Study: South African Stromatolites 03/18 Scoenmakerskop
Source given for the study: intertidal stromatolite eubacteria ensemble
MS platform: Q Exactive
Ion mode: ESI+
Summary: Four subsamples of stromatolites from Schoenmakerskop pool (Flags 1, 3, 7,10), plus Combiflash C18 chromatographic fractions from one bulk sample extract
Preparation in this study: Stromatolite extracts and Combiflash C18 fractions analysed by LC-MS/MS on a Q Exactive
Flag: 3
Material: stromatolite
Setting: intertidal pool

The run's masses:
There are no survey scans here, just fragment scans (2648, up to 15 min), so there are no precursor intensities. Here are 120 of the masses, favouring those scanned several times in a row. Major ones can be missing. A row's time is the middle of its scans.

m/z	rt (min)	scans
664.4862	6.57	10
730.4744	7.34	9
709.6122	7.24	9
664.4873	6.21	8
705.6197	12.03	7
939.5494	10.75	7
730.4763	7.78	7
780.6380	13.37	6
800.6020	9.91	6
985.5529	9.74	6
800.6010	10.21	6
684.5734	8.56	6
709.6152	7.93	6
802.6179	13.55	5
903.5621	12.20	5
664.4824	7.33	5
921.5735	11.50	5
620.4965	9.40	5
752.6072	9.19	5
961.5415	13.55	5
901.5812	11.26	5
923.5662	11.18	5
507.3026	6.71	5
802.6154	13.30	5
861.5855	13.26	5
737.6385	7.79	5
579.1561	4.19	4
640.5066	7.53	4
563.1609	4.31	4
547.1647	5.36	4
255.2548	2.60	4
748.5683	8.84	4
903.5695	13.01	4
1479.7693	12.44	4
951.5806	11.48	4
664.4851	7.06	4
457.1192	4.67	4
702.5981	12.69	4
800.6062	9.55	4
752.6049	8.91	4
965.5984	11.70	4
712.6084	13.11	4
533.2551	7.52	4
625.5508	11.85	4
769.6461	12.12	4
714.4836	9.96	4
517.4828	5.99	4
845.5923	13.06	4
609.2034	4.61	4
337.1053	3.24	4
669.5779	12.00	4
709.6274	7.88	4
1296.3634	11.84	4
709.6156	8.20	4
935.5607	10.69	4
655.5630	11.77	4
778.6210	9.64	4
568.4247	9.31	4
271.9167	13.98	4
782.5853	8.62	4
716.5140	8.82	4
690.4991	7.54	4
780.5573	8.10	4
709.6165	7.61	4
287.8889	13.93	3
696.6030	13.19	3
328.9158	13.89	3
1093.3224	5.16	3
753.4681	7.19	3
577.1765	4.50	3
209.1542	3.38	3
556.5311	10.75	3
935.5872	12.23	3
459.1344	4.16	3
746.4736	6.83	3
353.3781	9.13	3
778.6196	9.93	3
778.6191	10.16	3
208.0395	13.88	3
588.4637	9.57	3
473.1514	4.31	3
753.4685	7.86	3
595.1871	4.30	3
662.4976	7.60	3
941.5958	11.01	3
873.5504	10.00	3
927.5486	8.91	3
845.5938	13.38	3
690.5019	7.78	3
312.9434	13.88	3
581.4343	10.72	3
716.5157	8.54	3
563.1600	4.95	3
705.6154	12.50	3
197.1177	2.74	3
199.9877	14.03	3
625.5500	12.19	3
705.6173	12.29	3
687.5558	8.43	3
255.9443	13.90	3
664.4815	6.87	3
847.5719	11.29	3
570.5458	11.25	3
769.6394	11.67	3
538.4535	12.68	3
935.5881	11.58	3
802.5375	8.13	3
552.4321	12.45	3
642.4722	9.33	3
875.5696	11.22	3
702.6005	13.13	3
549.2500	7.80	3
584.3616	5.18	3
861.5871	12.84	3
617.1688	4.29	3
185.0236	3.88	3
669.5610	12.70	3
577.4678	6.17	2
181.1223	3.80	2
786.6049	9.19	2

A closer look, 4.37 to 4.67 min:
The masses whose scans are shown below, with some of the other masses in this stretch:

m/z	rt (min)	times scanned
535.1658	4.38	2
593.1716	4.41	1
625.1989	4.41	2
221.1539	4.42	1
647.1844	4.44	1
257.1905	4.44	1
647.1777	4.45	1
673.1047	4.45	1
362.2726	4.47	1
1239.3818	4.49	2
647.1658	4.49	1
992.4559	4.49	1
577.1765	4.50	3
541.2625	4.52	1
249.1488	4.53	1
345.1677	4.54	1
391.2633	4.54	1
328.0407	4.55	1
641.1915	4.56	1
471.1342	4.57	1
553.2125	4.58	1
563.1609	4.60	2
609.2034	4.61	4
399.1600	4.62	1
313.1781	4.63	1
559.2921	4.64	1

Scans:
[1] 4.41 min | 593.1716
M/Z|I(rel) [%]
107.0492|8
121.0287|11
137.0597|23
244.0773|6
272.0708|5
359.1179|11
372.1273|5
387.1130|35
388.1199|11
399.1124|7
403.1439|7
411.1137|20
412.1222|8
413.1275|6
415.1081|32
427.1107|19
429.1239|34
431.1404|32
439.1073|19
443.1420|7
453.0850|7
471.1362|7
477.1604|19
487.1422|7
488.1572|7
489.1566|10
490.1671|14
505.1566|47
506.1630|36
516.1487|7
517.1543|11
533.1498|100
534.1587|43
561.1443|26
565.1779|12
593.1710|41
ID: Best ion formula, uncertain: C37H25N2O6+.
Annotated peaks: 107.0492 = C7H7O+; 121.0287 = C7H5O2+; 137.0597 = C8H9O2+; 244.0773 = C17H10NO+; 272.0708 = C18H10NO2+; 359.1179 = C25H15N2O+; 387.1130 = C26H15N2O2+; 388.1199 = C23H18NO5+; 399.1124 = C27H15N2O2+; 403.1439 = C27H19N2O2+; 411.1137 = C28H15N2O2+; 413.1275 = C28H17N2O2+; 415.1081 = C27H15N2O3+; 429.1239 = C28H17N2O3+; 431.1404 = C28H19N2O3+; 439.1073 = C29H15N2O3+; 477.1604 = C33H21N2O2+; 505.1566 = C34H21N2O3+ (C3H4O3 lost); 517.1543 = C35H21N2O3+ (C2H4O3 lost); 533.1498 = C35H21N2O4+ (C2H4O2 lost); 534.1587 = C35H22N2O4+•; 561.1443 = C36H21N2O5+ (CH4O lost); 565.1779 = C36H25N2O5+ (CO lost); 593.1710 = C37H25N2O6+ precursor

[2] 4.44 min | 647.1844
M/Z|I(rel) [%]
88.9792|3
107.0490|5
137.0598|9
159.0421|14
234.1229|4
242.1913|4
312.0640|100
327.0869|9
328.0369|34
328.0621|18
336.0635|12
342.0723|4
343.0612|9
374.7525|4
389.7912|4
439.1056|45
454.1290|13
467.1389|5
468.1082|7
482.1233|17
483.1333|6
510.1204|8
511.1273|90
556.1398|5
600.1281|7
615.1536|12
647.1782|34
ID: Ion C38H28N2NaO7+, likely [M+Na]+ of C38H28N2O7; structure open. Another ion of the same compound would help confirm this.
Annotated peaks: 107.0490 = C7H7O+; 137.0598 = C8H9O2+; 159.0421 = C8H8NaO2+; 327.0869 = C18H15O6+; 336.0635 = C20H11NNaO3+; 342.0723 = C19H13NNaO4+; 343.0612 = C21H11O5+; 615.1536 = C37H24N2NaO6+ (CH4O lost); 647.1782 = C38H28N2NaO7+ precursor

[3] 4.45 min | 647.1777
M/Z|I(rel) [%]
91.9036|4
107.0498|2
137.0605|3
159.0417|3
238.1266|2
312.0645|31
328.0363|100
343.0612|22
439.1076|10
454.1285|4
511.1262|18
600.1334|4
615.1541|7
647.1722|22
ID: Ion C38H28N2NaO7+, likely [M+Na]+ of C38H28N2O7; structure open. Another ion of the same compound would help confirm this.
Annotated peaks: 343.0612 = C21H11O5+; 615.1541 = C37H24N2NaO6+ (CH4O lost); 647.1722 = C38H28N2NaO7+ precursor

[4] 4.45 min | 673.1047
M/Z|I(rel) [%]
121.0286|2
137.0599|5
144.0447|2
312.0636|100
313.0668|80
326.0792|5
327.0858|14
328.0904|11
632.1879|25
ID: Ranked ion formulas (unconfirmed): C30H25O18+, score 0.59. If right, neutral C30H24O18, [M+H]+. If C30H25O18+: peaks explained: 327.0858 C18H15O6+, 137.0599 C8H9O2+.

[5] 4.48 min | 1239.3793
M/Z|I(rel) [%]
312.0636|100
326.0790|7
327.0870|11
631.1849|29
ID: Ion C76H56N4NaO12+, likely [2M+Na]+ of C38H28N2O6; structure open. Another ion of the same compound would help confirm this.

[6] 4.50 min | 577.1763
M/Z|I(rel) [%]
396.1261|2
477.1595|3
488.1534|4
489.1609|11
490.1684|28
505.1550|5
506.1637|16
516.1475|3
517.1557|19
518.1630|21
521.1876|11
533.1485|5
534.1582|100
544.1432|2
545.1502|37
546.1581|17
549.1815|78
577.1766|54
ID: Best ion formula, uncertain: C37H25N2O5+.
Annotated peaks: 489.1609 = C34H21N2O2+ (C3H4O3 lost); 505.1550 = C34H21N2O3+ (C3H4O2 lost); 506.1637 = C34H22N2O3+•; 517.1557 = C35H21N2O3+ (C2H4O2 lost); 518.1630 = C35H22N2O3+•; 521.1876 = C35H25N2O3+ (C2O2 lost); 533.1485 = C35H21N2O4+ (C2H4O lost); 534.1582 = C35H22N2O4+•; 545.1502 = C36H21N2O4+ (CH4O lost); 546.1581 = C36H22N2O4+•; 549.1815 = C36H25N2O4+ (CO lost); 577.1766 = C37H25N2O5+ precursor

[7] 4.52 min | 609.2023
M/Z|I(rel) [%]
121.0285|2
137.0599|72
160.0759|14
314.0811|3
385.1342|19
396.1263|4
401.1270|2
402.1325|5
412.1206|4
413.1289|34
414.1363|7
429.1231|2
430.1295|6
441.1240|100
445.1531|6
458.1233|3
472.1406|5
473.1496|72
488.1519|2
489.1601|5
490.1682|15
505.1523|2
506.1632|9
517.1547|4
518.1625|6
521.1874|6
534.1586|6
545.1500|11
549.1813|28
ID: Tentatively COC(c1ccc(O)cc1)C1(OC)C(=O)C(=C2C(=O)C(=Cc3ccc(O)cc3)c3[nH]c4ccccc4c32)c2c1[nH]c1ccccc21 or a related isomer (C38H28N2O6, [M+H]+).
Annotated peaks: 137.0599 = C8H9O2+; 160.0759 = C10H10NO+; 385.1342 = C27H17N2O+; 402.1325 = C24H20NO5+; 413.1289 = C28H17N2O2+; 430.1295 = C25H20NO6+; 441.1240 = C29H17N2O3+; 473.1496 = C30H21N2O4+; 489.1601 = C34H21N2O2+; 517.1547 = C35H21N2O3+ (C3H8O3 lost); 518.1625 = C32H24NO6+ (C6H5N lost); 521.1874 = C35H25N2O3+ (C3H4O3 lost); 545.1500 = C36H21N2O4+; 549.1813 = C36H25N2O4+ (C2H4O2 lost)
Chance of each structure for C38H28N2O6 [M+H]+: 41% COC(c1ccc(O)cc1)C1(OC)C(=O)C(=C2C(=O)C(=Cc3ccc(O)cc3)c3[nH]c4ccccc4c32)c2c1[nH]c1ccccc21; 59% none of these

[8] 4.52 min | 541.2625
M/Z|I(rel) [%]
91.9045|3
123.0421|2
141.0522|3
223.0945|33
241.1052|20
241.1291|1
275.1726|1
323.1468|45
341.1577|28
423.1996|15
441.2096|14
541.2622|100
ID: Ion C25H42NaO11+, likely [M+Na]+ of C25H42O11; structure open. Class: Carboxylic acids and derivatives.
Annotated peaks: 141.0522 = C5H10NaO3+; 223.0945 = C10H16NaO4+; 241.1052 = C10H18NaO5+; 323.1468 = C15H24NaO6+; 541.2622 = C25H42NaO11+ precursor

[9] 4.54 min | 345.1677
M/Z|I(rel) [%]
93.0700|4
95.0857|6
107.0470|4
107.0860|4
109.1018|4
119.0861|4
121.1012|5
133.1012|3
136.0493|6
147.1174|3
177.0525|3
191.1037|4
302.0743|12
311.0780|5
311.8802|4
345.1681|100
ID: Best ion formula, uncertain: C18H26NaO5+.
Annotated peaks: 93.0700 = C7H9+; 95.0857 = C7H11+; 107.0470 = C5H8NaO+; 107.0860 = C8H11+; 109.1018 = C8H13+; 119.0861 = C9H11+; 121.1012 = C9H13+; 133.1012 = C10H13+; 147.1174 = C11H15+; 177.0525 = C8H10NaO3+; 191.1037 = C10H16NaO2+; 345.1681 = C18H26NaO5+ precursor

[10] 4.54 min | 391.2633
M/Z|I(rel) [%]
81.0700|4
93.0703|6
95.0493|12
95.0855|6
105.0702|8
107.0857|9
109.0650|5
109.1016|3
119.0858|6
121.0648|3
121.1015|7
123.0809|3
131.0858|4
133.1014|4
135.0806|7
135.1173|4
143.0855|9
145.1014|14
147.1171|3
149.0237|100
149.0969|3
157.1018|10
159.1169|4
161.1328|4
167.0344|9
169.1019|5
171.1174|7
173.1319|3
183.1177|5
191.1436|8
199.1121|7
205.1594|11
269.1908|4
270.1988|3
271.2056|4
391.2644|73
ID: Small ions: 171.1174 C13H15+, 169.1019 C13H13+, 157.1018 C12H13+, 145.1014 C11H13+, 143.0855 C11H11+, 121.1015 C9H13+, 119.0858 C9H11+, 107.0857 C8H11+, 105.0702 C8H9+, 95.0855 C7H11+, 93.0703 C7H9+. Ranked ion formulas (unconfirmed): C19H39N2O4S+, score 0.35.

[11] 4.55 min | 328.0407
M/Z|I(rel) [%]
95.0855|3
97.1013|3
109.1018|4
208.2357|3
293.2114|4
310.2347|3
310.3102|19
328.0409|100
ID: Small ions: 109.1018 C8H13+, 97.1013 C7H13+, 95.0855 C7H11+.

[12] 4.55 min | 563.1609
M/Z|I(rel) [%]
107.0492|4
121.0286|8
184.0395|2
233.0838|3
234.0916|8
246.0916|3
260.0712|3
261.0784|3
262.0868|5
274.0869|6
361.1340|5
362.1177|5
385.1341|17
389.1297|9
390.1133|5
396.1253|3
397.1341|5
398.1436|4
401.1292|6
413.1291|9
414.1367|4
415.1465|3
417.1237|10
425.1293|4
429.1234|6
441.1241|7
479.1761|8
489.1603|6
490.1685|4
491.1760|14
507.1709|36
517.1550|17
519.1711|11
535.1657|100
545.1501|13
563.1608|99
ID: Best ion formula, uncertain: C36H23N2O5+.
Annotated peaks: 121.0286 = C7H5O2+; 234.0916 = C16H12NO+; 262.0868 = C17H12NO2+; 274.0869 = C18H12NO2+; 361.1340 = C25H17N2O+; 362.1177 = C25H16NO2+; 385.1341 = C27H17N2O+; 389.1297 = C26H17N2O2+; 390.1133 = C26H16NO3+; 397.1341 = C28H17N2O+; 401.1292 = C27H17N2O2+; 413.1291 = C28H17N2O2+; 417.1237 = C27H17N2O3+; 429.1234 = C28H17N2O3+; 441.1241 = C29H17N2O3+; 479.1761 = C33H23N2O2+ (C3O3 lost); 489.1603 = C34H21N2O2+ (C2H2O3 lost); 491.1760 = C34H23N2O2+ (C2O3 lost); 507.1709 = C34H23N2O3+ (C2O2 lost); 517.1550 = C35H21N2O3+ (CH2O2 lost); 519.1711 = C35H23N2O3+ (CO2 lost); 535.1657 = C35H23N2O4+ (CO lost); 545.1501 = C36H21N2O4+ (H2O lost); 563.1608 = C36H23N2O5+ precursor

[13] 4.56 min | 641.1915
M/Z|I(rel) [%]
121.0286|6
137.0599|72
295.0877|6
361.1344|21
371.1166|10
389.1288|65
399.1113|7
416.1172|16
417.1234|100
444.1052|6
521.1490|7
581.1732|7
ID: Ranked ion formulas (unconfirmed): C25H37O19+, score 0.34.

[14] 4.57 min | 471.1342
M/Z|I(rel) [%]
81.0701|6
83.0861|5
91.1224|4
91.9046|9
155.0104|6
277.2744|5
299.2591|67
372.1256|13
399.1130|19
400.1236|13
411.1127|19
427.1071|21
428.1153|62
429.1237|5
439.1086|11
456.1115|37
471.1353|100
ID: Mass differences fit CH4O to 439.1086, C2H4O2 to 411.1127. Small ions: 83.0861 C6H11+, 81.0701 C6H9+.

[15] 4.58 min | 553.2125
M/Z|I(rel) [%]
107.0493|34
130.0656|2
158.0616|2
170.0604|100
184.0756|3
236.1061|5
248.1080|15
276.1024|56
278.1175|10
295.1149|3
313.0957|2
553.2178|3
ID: Ranked ion formulas (unconfirmed): C36H29N2O4+, score 0.08.

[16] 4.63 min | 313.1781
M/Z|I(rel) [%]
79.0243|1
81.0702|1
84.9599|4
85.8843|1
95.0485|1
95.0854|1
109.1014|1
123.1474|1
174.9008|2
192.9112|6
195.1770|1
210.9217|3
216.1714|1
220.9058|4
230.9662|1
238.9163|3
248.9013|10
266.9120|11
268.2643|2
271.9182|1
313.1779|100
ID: The ion is C18H26NaO3+. Another ion of the same compound would help confirm this.

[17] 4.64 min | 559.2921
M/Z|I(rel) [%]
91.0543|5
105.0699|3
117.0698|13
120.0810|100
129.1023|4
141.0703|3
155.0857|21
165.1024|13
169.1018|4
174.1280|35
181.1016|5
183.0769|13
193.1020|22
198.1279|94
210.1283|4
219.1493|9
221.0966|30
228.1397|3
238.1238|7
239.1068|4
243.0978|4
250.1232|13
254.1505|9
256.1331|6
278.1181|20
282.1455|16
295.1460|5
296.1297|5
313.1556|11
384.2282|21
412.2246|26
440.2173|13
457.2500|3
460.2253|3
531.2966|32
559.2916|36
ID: Mass differences fit CO to 531.2966. Small ions: 174.1280 C12H16N+, 155.0857 C12H11+, 120.0810 C8H10N+, 117.0698 C9H9+, 91.0543 C7H7+. Often a marker: 120.0810 (phenylalanine immonium); isomers are possible.

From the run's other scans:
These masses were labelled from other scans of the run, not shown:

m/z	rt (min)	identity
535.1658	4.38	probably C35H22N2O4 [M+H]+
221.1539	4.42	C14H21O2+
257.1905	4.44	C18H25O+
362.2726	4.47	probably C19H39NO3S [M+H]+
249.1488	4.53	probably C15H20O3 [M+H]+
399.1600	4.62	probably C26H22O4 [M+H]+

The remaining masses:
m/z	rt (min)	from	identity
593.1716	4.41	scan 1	tentatively C37H25N2O6+
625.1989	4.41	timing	probably [M+H]+ of the molecule that gives 647.1777 (C38H28N2O7)
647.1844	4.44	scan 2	probably C38H28N2O7 [M+Na]+
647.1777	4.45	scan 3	probably C38H28N2O7 [M+Na]+
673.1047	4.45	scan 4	not assigned
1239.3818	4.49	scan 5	probably C38H28N2O6 [2M+Na]+
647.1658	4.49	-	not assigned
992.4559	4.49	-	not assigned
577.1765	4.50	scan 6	tentatively C37H25N2O5+
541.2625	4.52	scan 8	probably C25H42O11 [M+Na]+
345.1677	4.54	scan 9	tentatively C18H26NaO5+
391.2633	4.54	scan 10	not assigned
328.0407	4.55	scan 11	not assigned
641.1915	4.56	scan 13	not assigned
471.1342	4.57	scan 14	not assigned
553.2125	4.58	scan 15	not assigned
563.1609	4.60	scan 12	tentatively C36H23N2O5+
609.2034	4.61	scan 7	tentatively COC(c1ccc(O)cc1)C1(OC)C(=O)C(=C2C(=O)C(=Cc3ccc(O)cc3)c3[nH]c4ccccc4c32)c2c1[nH]c1ccccc21 or an isomer, C38H28N2O6 [M+H]+
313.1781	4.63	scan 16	probably C18H26NaO3+
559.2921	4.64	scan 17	not assigned

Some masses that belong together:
- At 4.45 min, 2 masses probably come from one molecule, C38H28N2O7: 647.1777 [M+Na]+ and 625.1989 [M+H]+.